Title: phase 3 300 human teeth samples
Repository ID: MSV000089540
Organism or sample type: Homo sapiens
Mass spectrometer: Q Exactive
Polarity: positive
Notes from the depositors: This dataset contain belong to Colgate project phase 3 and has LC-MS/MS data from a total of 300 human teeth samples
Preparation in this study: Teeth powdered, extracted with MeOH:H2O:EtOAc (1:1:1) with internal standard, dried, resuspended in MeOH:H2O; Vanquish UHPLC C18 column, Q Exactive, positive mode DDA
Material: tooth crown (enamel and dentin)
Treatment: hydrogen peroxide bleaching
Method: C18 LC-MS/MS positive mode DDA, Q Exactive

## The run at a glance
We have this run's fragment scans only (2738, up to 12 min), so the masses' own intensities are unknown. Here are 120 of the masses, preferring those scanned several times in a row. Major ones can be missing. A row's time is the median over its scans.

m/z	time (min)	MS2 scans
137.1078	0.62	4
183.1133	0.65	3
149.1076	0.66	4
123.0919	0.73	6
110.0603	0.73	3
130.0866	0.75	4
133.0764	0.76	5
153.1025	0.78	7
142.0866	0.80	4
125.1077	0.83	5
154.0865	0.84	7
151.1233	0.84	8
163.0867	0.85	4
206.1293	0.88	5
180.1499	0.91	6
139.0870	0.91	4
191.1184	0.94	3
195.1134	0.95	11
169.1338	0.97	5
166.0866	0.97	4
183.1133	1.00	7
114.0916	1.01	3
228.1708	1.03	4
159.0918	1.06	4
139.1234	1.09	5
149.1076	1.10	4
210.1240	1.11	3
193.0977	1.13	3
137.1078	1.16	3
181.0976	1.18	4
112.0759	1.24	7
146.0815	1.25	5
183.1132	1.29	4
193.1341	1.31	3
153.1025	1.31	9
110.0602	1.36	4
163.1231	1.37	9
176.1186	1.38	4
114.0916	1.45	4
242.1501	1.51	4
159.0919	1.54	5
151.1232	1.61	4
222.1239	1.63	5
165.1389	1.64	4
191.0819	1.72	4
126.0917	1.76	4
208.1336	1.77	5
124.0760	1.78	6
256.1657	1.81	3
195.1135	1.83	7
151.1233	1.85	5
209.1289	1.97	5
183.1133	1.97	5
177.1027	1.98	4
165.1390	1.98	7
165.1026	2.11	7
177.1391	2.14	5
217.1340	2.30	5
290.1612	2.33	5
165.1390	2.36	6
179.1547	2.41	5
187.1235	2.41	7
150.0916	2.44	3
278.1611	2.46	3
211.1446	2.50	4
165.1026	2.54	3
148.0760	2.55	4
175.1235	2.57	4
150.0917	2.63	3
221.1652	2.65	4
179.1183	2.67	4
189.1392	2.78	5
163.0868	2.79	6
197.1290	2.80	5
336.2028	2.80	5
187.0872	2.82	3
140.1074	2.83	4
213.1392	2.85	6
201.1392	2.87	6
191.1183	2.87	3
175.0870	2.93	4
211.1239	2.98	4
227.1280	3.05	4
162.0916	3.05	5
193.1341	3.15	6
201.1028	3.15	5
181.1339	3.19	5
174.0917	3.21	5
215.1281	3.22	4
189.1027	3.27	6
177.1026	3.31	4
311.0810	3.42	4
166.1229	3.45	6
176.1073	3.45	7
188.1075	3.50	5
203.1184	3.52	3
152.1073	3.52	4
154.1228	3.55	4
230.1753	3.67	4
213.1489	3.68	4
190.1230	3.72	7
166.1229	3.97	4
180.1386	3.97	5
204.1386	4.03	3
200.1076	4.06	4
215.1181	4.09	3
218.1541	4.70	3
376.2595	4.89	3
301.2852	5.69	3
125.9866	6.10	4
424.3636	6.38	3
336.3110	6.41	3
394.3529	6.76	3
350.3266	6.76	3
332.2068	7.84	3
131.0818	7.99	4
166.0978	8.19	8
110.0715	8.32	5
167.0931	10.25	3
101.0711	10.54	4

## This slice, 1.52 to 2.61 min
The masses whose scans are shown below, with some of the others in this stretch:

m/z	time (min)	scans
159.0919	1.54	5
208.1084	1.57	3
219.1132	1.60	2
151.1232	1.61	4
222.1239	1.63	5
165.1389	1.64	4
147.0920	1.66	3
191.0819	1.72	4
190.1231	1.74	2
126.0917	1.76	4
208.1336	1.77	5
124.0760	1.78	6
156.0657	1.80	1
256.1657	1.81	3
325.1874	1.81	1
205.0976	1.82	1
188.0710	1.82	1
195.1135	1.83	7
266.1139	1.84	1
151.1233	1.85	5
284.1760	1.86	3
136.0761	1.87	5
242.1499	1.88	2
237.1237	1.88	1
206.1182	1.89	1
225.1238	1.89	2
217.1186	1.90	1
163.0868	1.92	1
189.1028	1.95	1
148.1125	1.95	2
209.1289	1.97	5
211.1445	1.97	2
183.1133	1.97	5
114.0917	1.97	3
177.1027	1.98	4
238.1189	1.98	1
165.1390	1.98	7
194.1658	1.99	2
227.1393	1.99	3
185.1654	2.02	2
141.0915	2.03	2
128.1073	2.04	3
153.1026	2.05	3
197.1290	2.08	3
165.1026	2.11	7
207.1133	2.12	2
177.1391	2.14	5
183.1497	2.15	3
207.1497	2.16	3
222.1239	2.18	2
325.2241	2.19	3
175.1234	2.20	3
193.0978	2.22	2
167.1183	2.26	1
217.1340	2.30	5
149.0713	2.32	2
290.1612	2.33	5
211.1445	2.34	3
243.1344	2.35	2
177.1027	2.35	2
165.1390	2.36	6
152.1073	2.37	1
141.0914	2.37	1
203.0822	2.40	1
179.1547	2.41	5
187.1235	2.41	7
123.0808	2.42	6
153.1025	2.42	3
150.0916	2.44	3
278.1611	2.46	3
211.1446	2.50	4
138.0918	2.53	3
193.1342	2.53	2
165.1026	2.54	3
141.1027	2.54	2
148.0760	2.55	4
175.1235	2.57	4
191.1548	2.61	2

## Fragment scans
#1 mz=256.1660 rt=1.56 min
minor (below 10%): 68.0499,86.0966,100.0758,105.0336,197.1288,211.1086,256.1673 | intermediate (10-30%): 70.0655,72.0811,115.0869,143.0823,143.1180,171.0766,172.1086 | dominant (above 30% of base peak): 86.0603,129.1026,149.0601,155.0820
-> Ion C12H22N3O3+, likely [M+H]+ of C12H21N3O3; structure open.
Peaks:
68.0499: C4H6N+ (loss of C8H16N2O3)
70.0655: C4H8N+ (loss of C8H14N2O3)
72.0811: C4H10N+ (loss of C8H12N2O3)
86.0603: C4H8NO+ (loss of C8H14N2O2)
86.0966: C5H12N+ (loss of C7H10N2O3)
100.0758: C5H10NO+ (loss of C7H12N2O2)
105.0336: C7H5O+
115.0869: C5H11N2O+ (loss of C7H11NO2)
129.1026: C6H13N2O+ (loss of C6H9NO2)
143.0823: C6H11N2O2+ (loss of C6H11NO)
143.1180: C7H15N2O+ (loss of C5H7NO2)
149.0601: C9H9O2+
155.0820: C7H11N2O2+ (loss of C5H11NO)
171.0766: C7H11N2O3+ (loss of C5H11N)
172.1086: C7H14N3O2+ (loss of C5H8O)
197.1288: C10H17N2O2+ (loss of C2H5NO)
211.1086: C10H15N2O3+ (loss of C2H7N)
256.1673: C12H22N3O3+ (precursor)

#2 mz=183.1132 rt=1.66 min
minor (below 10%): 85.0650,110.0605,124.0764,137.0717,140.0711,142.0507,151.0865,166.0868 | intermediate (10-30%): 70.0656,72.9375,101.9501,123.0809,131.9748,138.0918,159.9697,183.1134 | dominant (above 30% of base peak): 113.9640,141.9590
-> The ion is C9H15N2O2+. This ion alone may not settle the call. Much of the strong signal is not assigned to this ion.

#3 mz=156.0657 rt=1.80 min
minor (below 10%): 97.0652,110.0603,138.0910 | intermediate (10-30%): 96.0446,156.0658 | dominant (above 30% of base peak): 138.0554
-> Ion C7H10NO3+, likely [M+H]+ of C7H9NO3; structure open.
Peaks:
96.0446: C5H6NO+ (loss of C2H4O2)
97.0652: C6H9O+ (loss of CHNO2)
110.0603: C6H8NO+ (loss of CH2O2)
138.0554: C7H8NO2+ (loss of H2O)
156.0658: C7H10NO3+ (precursor)
Ranked candidates for C7H9NO3 [M+H]+:
3-(5-oxo-1,2-dihydropyrrol-4-yl)propanoic acid, O=C(O)CCC1=CCNC1=O (21%)
3-(5-methyl-1,3-oxazol-4-yl)propanoic acid, Cc1ocnc1CCC(=O)O (5%)
other (74%)

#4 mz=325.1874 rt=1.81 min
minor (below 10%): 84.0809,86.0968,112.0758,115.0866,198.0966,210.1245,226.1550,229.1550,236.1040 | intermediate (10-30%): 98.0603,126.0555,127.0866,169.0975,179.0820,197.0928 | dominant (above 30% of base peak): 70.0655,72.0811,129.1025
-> Ion C15H25N4O4+, likely [M+H]+ of C15H24N4O4; structure open. Class: Carboxylic acids and derivatives.
Peaks:
70.0655: C4H8N+
72.0811: C4H10N+
84.0809: C5H10N+
86.0968: C5H12N+
98.0603: C5H8NO+
112.0758: C6H10NO+
115.0866: C5H11N2O+
126.0555: C6H8NO2+ (loss of C9H17N3O2)
127.0866: C6H11N2O+ (loss of C9H14N2O3)
129.1025: C6H13N2O+ (loss of C9H12N2O3)
169.0975: C8H13N2O2+ (loss of C7H12N2O2)
179.0820: C9H11N2O2+ (loss of C6H14N2O2)
197.0928: C9H13N2O3+ (loss of C6H12N2O)
210.1245: C10H16N3O2+ (loss of C5H9NO2)
226.1550: C11H20N3O2+ (loss of C4H5NO2)
229.1550: C11H21N2O3+ (loss of C4H4N2O)
236.1040: C11H14N3O3+ (loss of C4H11NO)
Ranked candidates for C15H24N4O4 [M+H]+:
CC(NC(=O)C1CCCN1C=O)C(=O)NCC(=O)N1CCCC1 (in silico) (16%)
other (84%)

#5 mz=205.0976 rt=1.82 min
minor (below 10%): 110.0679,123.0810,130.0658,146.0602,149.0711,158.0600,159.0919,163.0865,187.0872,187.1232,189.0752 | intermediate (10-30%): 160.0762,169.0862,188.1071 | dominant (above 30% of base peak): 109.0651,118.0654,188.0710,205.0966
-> The ion is C11H13N2O2+.
Peaks:
109.0651: C7H9O+ (loss of C4H4N2O)
118.0654: C8H8N+ (loss of C3H5NO2)
123.0810: C8H11O+ (loss of C3H2N2O)
130.0658: C9H8N+ (loss of C2H5NO2)
146.0602: C9H8NO+ (loss of C2H5NO)
149.0711: C8H9N2O+ (loss of C3H4O)
158.0600: C10H8NO+ (loss of CH5NO)
159.0919: C10H11N2+ (loss of CH2O2)
160.0762: C10H10NO+ (loss of CH3NO)
163.0865: C9H11N2O+ (loss of C2H2O)
187.0872: C11H11N2O+ (loss of H2O)
188.0710: C11H10NO2+ (loss of NH3)
205.0966: C11H13N2O2+ (precursor)

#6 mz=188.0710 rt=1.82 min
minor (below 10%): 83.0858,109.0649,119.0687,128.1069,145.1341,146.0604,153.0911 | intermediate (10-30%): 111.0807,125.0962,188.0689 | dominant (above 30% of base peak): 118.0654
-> The ion is C11H10NO2+.
Peaks:
118.0654: C8H8N+ (loss of C3H2O2)
146.0604: C9H8NO+ (loss of C2H2O)
188.0689: C11H10NO2+ (precursor)

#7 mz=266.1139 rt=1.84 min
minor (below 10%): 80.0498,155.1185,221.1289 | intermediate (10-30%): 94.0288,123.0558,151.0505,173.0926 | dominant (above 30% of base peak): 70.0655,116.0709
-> Ion C12H16N3O4+, likely [M+H]+ of C12H15N3O4; structure open. Class: Carboxylic acids and derivatives.
Peaks:
70.0655: C4H8N+ (loss of C8H8N2O4)
80.0498: C5H6N+ (loss of C7H10N2O4)
94.0288: C5H4NO+ (loss of C7H12N2O3)
116.0709: C5H10NO2+ (loss of C7H6N2O2)
123.0558: C6H7N2O+ (loss of C6H9NO3)
151.0505: C7H7N2O2+ (loss of C5H9NO2)
173.0926: C7H13N2O3+ (loss of C5H3NO)
Ranked candidates for C12H15N3O4 [M+H]+:
O=C(NCC(=O)N1CCCC1C(=O)O)c1ccc[nH]1 (in silico) (21%)
other (79%)

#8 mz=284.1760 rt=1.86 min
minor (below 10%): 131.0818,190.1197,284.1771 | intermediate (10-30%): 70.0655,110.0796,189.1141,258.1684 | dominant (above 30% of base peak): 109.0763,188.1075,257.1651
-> The ion is C17H22N3O+.
Peaks:
70.0655: C4H8N+
109.0763: C6H9N2+ (loss of C11H13NO)
188.1075: C12H14NO+ (loss of C5H8N2)
257.1651: C16H21N2O+ (loss of HCN)
284.1771: C17H22N3O+ (precursor)

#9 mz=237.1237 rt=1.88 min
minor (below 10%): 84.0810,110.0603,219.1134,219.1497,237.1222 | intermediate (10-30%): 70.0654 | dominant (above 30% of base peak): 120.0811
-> Ion C12H17N2O3+, likely [M+H]+ of C12H16N2O3; structure open. Class: Carboxylic acids and derivatives.
Peaks:
70.0654: C4H8N+ (loss of C8H9NO3)
84.0810: C5H10N+ (loss of C7H7NO3)
110.0603: C6H8NO+ (loss of C6H9NO2)
120.0811: C8H10N+ (loss of C4H7NO3)
219.1134: C12H15N2O2+ (loss of H2O)
237.1222: C12H17N2O3+ (precursor)

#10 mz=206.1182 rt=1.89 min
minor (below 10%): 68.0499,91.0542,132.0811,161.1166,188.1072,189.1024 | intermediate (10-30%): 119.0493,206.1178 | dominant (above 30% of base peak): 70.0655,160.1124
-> Ion C12H16NO2+, likely [M+H]+ of C12H15NO2; structure open.
Peaks:
68.0499: C4H6N+ (loss of C8H10O2)
70.0655: C4H8N+ (loss of C8H8O2)
91.0542: C7H7+ (loss of C5H9NO2)
119.0493: C8H7O+ (loss of C4H9NO)
132.0811: C9H10N+ (loss of C3H6O2)
160.1124: C11H14N+ (loss of CH2O2)
188.1072: C12H14NO+ (loss of H2O)
206.1178: C12H16NO2+ (precursor)
Ranked candidates for C12H15NO2 [M+H]+:
(3-methylphenyl) pyrrolidine-2-carboxylate, Cc1cccc(OC(=O)C2CCCN2)c1 (5%)
O=C(C1CCCN1)C(O)c1ccccc1 (in silico) (5%)
other (90%)

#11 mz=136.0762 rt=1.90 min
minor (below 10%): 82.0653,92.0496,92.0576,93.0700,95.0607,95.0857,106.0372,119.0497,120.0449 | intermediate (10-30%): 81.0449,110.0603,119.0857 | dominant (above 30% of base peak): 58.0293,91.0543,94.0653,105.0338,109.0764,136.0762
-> The ion is C8H10NO+.
Peaks:
58.0293: C2H4NO+ (loss of C6H6)
82.0653: C5H8N+ (loss of C3H2O)
91.0543: C7H7+ (loss of CH3NO)
92.0496: C6H6N+ (loss of C2H4O)
93.0700: C7H9+ (loss of HNCO)
94.0653: C6H8N+ (loss of C2H2O)
105.0338: C7H5O+ (loss of CH5N)
110.0603: C6H8NO+ (loss of C2H2)
119.0497: C8H7O+ (loss of NH3)
120.0449: C7H6NO+ (loss of CH4)
136.0762: C8H10NO+ (precursor)

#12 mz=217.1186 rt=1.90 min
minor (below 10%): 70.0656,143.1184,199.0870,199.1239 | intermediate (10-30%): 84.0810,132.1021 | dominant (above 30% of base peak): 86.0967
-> Ion C9H17N2O4+, likely [M+H]+ of C9H16N2O4; structure open.
Peaks:
70.0656: C4H8N+ (loss of C5H9NO4)
84.0810: C5H10N+ (loss of C4H7NO4)
86.0967: C5H12N+ (loss of C4H5NO4)
132.1021: C6H14NO2+ (loss of C3H3NO2)
143.1184: C7H15N2O+ (loss of C2H2O3)
Ranked candidates for C9H16N2O4 [M+H]+:
2-[(2-formamidoacetyl)amino]-4-methylpentanoic acid, CC(C)CC(NC(=O)CNC=O)C(=O)O (18%)
other (82%)

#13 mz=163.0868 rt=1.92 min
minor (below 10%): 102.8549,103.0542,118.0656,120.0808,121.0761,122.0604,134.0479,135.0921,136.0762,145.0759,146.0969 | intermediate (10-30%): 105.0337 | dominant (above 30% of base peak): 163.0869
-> The ion is C9H11N2O+.
Peaks:
103.0542: C8H7+ (loss of CH4N2O)
105.0337: C7H5O+ (loss of C2H6N2)
118.0656: C8H8N+ (loss of CH3NO)
120.0808: C8H10N+ (loss of HNCO)
121.0761: C7H9N2+ (loss of C2H2O)
122.0604: C7H8NO+ (loss of C2H3N)
134.0479: C7H6N2O+•
135.0921: C8H11N2+ (loss of CO)
136.0762: C8H10NO+ (loss of HCN)
145.0759: C9H9N2+ (loss of H2O)
163.0869: C9H11N2O+ (precursor)

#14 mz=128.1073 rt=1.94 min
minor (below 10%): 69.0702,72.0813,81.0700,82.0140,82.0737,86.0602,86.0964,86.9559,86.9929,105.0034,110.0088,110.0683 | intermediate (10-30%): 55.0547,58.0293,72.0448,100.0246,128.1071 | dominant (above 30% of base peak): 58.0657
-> The ion is C7H14NO+.
Peaks:
55.0547: C4H7+ (loss of C3H7NO)
58.0293: C2H4NO+ (loss of C5H10)
58.0657: C3H8N+ (loss of C4H6O)
69.0702: C5H9+ (loss of C2H5NO)
72.0448: C3H6NO+ (loss of C4H8)
72.0813: C4H10N+ (loss of C3H4O)
81.0700: C6H9+ (loss of CH5NO)
86.0602: C4H8NO+ (loss of C3H6)
86.0964: C5H12N+ (loss of C2H2O)
128.1071: C7H14NO+ (precursor)

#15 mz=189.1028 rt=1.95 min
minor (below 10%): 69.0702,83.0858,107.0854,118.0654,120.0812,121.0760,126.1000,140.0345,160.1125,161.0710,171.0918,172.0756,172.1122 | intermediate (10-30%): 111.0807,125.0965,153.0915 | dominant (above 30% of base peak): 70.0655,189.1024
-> The ion is C11H13N2O+.
Peaks:
69.0702: C5H9+ (loss of C6H4N2O)
70.0655: C4H8N+ (loss of C7H5NO)
107.0854: C8H11+ (loss of C3H2N2O)
111.0807: C7H11O+ (loss of C4H2N2)
118.0654: C8H8N+ (loss of C3H5NO)
120.0812: C8H10N+ (loss of C3H3NO)
121.0760: C7H9N2+ (loss of C4H4O)
161.0710: C9H9N2O+ (loss of C2H4)
171.0918: C11H11N2+ (loss of H2O)
172.0756: C11H10NO+ (loss of NH3)
189.1024: C11H13N2O+ (precursor)

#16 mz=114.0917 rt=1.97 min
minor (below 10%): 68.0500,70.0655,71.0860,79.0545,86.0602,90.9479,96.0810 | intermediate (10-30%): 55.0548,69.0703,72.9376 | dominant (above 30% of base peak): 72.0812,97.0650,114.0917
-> The ion is C6H12NO+.
Peaks:
55.0548: C4H7+ (loss of C2H5NO)
68.0500: C4H6N+ (loss of C2H6O)
69.0703: C5H9+ (loss of CH3NO)
70.0655: C4H8N+ (loss of C2H4O)
71.0860: C5H11+ (loss of HNCO)
72.0812: C4H10N+ (loss of C2H2O)
79.0545: C6H7+ (loss of H2O + NH3)
86.0602: C4H8NO+ (loss of C2H4)
96.0810: C6H10N+ (loss of H2O)
97.0650: C6H9O+ (loss of NH3)
114.0917: C6H12NO+ (precursor)

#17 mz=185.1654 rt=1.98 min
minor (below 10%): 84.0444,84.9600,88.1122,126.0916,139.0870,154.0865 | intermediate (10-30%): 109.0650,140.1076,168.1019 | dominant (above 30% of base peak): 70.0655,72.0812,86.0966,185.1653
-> The ion is C10H21N2O+. Class: Carboxylic acids and derivatives.
Peaks:
70.0655: C4H8N+ (loss of C6H13NO)
72.0812: C4H10N+ (loss of C6H11NO)
84.0444: C4H6NO+ (loss of C6H15N)
86.0966: C5H12N+ (loss of C5H9NO)
88.1122: C5H14N+ (loss of C5H7NO)
126.0916: C7H12NO+ (loss of C3H9N)
140.1076: C8H14NO+ (loss of C2H7N)
185.1653: C10H21N2O+ (precursor)

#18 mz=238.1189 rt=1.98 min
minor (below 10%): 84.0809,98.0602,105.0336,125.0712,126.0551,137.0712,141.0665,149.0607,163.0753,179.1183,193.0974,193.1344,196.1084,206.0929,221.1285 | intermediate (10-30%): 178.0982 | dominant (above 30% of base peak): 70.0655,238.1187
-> The ion is C11H16N3O3+.
Peaks:
70.0655: C4H8N+ (loss of C7H8N2O3)
84.0809: C5H10N+ (loss of C6H6N2O3)
98.0602: C5H8NO+ (loss of C6H8N2O2)
105.0336: C7H5O+ (loss of C4H11N3O2)
125.0712: C6H9N2O+ (loss of C5H7NO2)
126.0551: C6H8NO2+ (loss of C5H8N2O)
137.0712: C7H9N2O+ (loss of C4H7NO2)
141.0665: C6H9N2O2+ (loss of C5H7NO)
149.0607: C9H9O2+ (loss of C2H7N3O)
163.0753: C10H11O2+ (loss of CH5N3O)
178.0982: C9H12N3O+ (loss of C2H4O2)
179.1183: C10H15N2O+ (loss of CHNO2)
193.0974: C10H13N2O2+ (loss of CH3NO)
196.1084: C9H14N3O2+ (loss of C2H2O)
206.0929: C10H12N3O2+ (loss of CH4O)
238.1187: C11H16N3O3+ (precursor)

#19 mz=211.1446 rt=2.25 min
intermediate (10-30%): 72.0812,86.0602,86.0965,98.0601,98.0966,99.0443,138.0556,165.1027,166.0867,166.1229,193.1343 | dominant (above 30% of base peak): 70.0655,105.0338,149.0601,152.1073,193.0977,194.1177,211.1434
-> Ion C11H19N2O2+, likely [M+H]+ of C11H18N2O2; structure open.
Peaks:
70.0655: C4H8N+ (loss of C7H11NO2)
72.0812: C4H10N+ (loss of C7H9NO2)
86.0602: C4H8NO+ (loss of C7H11NO)
86.0965: C5H12N+ (loss of C6H7NO2)
98.0601: C5H8NO+ (loss of C6H11NO)
98.0966: C6H12N+ (loss of C5H7NO2)
99.0443: C5H7O2+ (loss of C6H12N2)
105.0338: C7H5O+
138.0556: C7H8NO2+ (loss of C4H11N)
152.1073: C9H14NO+ (loss of C2H5NO)
165.1027: C9H13N2O+ (loss of C2H6O)
166.0867: C9H12NO2+ (loss of C2H7N)
166.1229: C10H16NO+ (loss of CH3NO)
193.1343: C11H17N2O+ (loss of H2O)
194.1177: C11H16NO2+ (loss of NH3)
211.1434: C11H19N2O2+ (precursor)

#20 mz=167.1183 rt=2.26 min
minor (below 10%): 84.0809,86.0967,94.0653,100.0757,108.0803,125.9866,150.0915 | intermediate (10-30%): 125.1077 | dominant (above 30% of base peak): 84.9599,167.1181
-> Ion C9H15N2O+, likely [M+H]+ of C9H14N2O; structure open.

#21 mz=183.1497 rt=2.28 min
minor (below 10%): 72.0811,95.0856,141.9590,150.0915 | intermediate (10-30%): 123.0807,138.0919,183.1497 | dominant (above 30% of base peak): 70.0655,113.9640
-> Best ion formula, uncertain: C10H19N2O+. May be an in-source fragment.
Peaks:
70.0655: C4H8N+ (loss of C6H11NO)
72.0811: C4H10N+ (loss of C6H9NO)
95.0856: C7H11+ (loss of C3H8N2O)
123.0807: C8H11O+ (loss of C2H8N2)
138.0919: C8H12NO+ (loss of C2H7N)
183.1497: C10H19N2O+ (precursor)

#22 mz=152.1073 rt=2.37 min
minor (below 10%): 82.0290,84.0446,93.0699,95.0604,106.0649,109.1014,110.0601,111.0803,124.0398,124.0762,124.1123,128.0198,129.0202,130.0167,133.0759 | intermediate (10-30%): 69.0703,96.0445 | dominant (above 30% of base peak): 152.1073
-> Best ion formula, uncertain: C9H14NO+.
Peaks:
69.0703: C5H9+ (loss of C4H5NO)
82.0290: C4H4NO+ (loss of C5H10)
84.0446: C4H6NO+ (loss of C5H8)
93.0699: C7H9+ (loss of C2H5NO)
96.0445: C5H6NO+ (loss of C4H8)
106.0649: C7H8N+ (loss of C2H6O)
109.1014: C8H13+ (loss of HNCO)
110.0601: C6H8NO+ (loss of C3H6)
111.0803: C7H11O+ (loss of C2H3N)
124.0762: C7H10NO+ (loss of C2H4)
124.1123: C8H14N+ (loss of CO)
152.1073: C9H14NO+ (precursor)

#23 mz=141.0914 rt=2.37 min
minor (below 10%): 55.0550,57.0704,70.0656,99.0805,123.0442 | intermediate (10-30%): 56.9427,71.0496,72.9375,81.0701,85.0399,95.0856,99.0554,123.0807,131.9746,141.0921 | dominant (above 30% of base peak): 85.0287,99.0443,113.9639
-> Ion C8H13O2+, likely [M+H]+ of C8H12O2; structure open.

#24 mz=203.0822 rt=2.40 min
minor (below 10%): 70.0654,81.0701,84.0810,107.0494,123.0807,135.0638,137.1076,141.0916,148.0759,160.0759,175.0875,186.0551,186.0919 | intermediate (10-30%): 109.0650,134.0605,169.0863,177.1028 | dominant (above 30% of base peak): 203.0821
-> Best ion formula, uncertain: C11H11N2O2+. This spectrum alone may not be enough to confirm it.

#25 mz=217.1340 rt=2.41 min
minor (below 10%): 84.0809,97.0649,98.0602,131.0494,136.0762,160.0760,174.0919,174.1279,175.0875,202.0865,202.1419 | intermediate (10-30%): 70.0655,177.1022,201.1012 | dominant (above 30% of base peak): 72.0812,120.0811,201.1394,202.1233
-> Best ion formula, uncertain: C13H17N2O+.
Peaks:
70.0655: C4H8N+ (loss of C9H9NO)
72.0812: C4H10N+ (loss of C9H7NO)
84.0809: C5H10N+ (loss of C8H7NO)
97.0649: C6H9O+ (loss of C7H8N2)
98.0602: C5H8NO+ (loss of C8H9N)
120.0811: C8H10N+ (loss of C5H7NO)
131.0494: C9H7O+ (loss of C4H10N2)
136.0762: C8H10NO+ (loss of C5H7N)
160.0760: C10H10NO+ (loss of C3H7N)
174.0919: C11H12NO+ (loss of C2H5N)
174.1279: C12H16N+ (loss of HNCO)
175.0875: C10H11N2O+ (loss of C3H6)
177.1022: C10H13N2O+ (loss of C3H4)

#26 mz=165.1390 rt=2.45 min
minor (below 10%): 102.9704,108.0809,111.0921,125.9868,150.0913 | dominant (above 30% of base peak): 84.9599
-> The ion is C10H17N2+. A better scan would help confirm this. Much of the strong signal is not assigned to this ion.

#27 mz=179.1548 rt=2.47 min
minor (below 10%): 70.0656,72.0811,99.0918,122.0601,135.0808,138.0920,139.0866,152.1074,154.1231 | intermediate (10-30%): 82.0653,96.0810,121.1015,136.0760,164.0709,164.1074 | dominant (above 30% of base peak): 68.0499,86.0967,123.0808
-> Ion C11H19N2+, likely [M+H]+ of C11H18N2; structure open. A better scan would help confirm this.
Peaks:
68.0499: C4H6N+ (loss of C7H13N)
70.0656: C4H8N+ (loss of C7H11N)
72.0811: C4H10N+ (loss of C7H9N)
82.0653: C5H8N+ (loss of C6H11N)
86.0967: C5H12N+ (loss of C6H7N)
96.0810: C6H10N+ (loss of C5H9N)
99.0918: C5H11N2+ (loss of C6H8)
121.1015: C9H13+ (loss of C2H6N2)

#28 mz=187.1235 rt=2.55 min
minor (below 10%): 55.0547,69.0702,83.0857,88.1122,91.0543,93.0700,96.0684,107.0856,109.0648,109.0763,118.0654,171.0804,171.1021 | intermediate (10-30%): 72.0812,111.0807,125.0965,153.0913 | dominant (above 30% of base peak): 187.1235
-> Best ion formula, uncertain: C12H15N2+. This spectrum alone may not be enough to confirm it.

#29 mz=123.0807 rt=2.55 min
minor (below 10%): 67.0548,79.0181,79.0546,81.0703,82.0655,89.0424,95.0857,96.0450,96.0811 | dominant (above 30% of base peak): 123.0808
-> Ion C8H11O+, likely [M+H]+ of C8H10O; structure open.
Peaks:
67.0548: C5H7+ (loss of C3H4O)
79.0181: C5H3O+ (loss of C3H8)
79.0546: C6H7+ (loss of C2H4O)
81.0703: C6H9+ (loss of C2H2O)
95.0857: C7H11+ (loss of CO)
123.0808: C8H11O+ (precursor)

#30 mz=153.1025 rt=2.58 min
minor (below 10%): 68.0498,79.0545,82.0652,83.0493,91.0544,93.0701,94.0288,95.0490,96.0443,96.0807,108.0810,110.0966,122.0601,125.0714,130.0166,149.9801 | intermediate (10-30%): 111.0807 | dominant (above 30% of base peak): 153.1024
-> Ion C8H13N2O+, likely [M+H]+ of C8H12N2O; structure open.
Peaks:
68.0498: C4H6N+ (loss of C4H7NO)
79.0545: C6H7+ (loss of C2H6N2O)
82.0652: C5H8N+ (loss of C3H5NO)
83.0493: C5H7O+ (loss of C3H6N2)
91.0544: C7H7+ (loss of CH6N2O)
93.0701: C7H9+ (loss of CH4N2O)
94.0288: C5H4NO+ (loss of C3H9N)
95.0490: C6H7O+ (loss of C2H6N2)
96.0443: C5H6NO+ (loss of C3H7N)
96.0807: C6H10N+ (loss of C2H3NO)
108.0810: C7H10N+ (loss of CH3NO)
110.0966: C7H12N+ (loss of HNCO)
111.0807: C7H11O+ (loss of CH2N2)
122.0601: C7H8NO+ (loss of CH5N)
125.0714: C6H9N2O+ (loss of C2H4)
153.1024: C8H13N2O+ (precursor)

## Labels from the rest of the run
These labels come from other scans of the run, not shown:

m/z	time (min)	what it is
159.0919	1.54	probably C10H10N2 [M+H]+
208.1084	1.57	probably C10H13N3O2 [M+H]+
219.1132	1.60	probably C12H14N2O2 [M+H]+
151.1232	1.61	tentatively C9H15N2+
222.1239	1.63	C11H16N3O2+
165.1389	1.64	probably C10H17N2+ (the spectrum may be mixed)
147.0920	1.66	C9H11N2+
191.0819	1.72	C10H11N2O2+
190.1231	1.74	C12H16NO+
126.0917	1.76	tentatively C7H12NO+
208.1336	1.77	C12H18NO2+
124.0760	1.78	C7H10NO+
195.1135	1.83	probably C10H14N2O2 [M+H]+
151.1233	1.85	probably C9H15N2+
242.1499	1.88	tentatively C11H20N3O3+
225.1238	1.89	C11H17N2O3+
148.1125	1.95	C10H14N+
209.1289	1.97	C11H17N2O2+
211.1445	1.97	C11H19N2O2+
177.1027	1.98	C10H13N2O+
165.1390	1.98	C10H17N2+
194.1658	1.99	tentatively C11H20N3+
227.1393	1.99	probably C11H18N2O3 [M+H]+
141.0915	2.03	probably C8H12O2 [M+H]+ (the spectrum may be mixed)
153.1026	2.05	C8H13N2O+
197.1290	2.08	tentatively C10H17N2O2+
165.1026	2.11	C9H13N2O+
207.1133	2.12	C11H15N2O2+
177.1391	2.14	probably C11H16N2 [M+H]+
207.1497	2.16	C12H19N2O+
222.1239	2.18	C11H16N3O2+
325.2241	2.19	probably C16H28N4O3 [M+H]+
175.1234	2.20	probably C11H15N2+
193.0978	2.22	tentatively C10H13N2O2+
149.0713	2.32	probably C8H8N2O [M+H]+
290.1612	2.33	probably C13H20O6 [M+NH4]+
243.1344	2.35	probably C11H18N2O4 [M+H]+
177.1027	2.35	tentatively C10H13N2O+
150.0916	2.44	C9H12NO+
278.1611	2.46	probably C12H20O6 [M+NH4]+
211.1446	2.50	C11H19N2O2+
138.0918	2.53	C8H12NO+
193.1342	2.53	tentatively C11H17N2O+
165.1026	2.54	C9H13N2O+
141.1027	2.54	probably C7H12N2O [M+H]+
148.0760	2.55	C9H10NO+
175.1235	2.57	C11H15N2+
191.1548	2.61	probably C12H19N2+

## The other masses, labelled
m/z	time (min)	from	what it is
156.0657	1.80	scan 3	probably C7H9NO3 [M+H]+
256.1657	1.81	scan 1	probably C12H21N3O3 [M+H]+
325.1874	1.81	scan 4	probably C15H24N4O4 [M+H]+
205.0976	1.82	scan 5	C11H13N2O2+
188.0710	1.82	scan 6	C11H10NO2+
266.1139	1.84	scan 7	probably C12H15N3O4 [M+H]+
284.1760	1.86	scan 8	C17H22N3O+
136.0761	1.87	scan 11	C8H10NO+
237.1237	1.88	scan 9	probably C12H16N2O3 [M+H]+
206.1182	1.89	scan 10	probably C12H15NO2 [M+H]+
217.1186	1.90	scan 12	probably C9H16N2O4 [M+H]+
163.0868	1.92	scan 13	C9H11N2O+
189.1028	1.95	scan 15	C11H13N2O+
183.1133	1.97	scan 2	probably C9H15N2O2+ (the spectrum may be mixed)
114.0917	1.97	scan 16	C6H12NO+
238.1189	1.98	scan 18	C11H16N3O3+
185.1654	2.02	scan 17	C10H21N2O+
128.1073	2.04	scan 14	C7H14NO+
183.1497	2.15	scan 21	tentatively C10H19N2O+
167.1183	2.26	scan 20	probably C9H14N2O [M+H]+
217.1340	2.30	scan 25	tentatively C13H17N2O+
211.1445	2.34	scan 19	probably C11H18N2O2 [M+H]+
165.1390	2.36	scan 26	probably C10H17N2+ (the spectrum may be mixed)
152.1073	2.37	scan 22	tentatively C9H14NO+
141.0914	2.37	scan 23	probably C8H12O2 [M+H]+
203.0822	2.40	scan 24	tentatively C11H11N2O2+
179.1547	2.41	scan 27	probably C11H18N2 [M+H]+
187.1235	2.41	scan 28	tentatively C12H15N2+
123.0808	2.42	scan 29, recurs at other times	probably C8H10O [M+H]+ (perhaps background, or a peak's tail)
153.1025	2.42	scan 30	probably C8H12N2O [M+H]+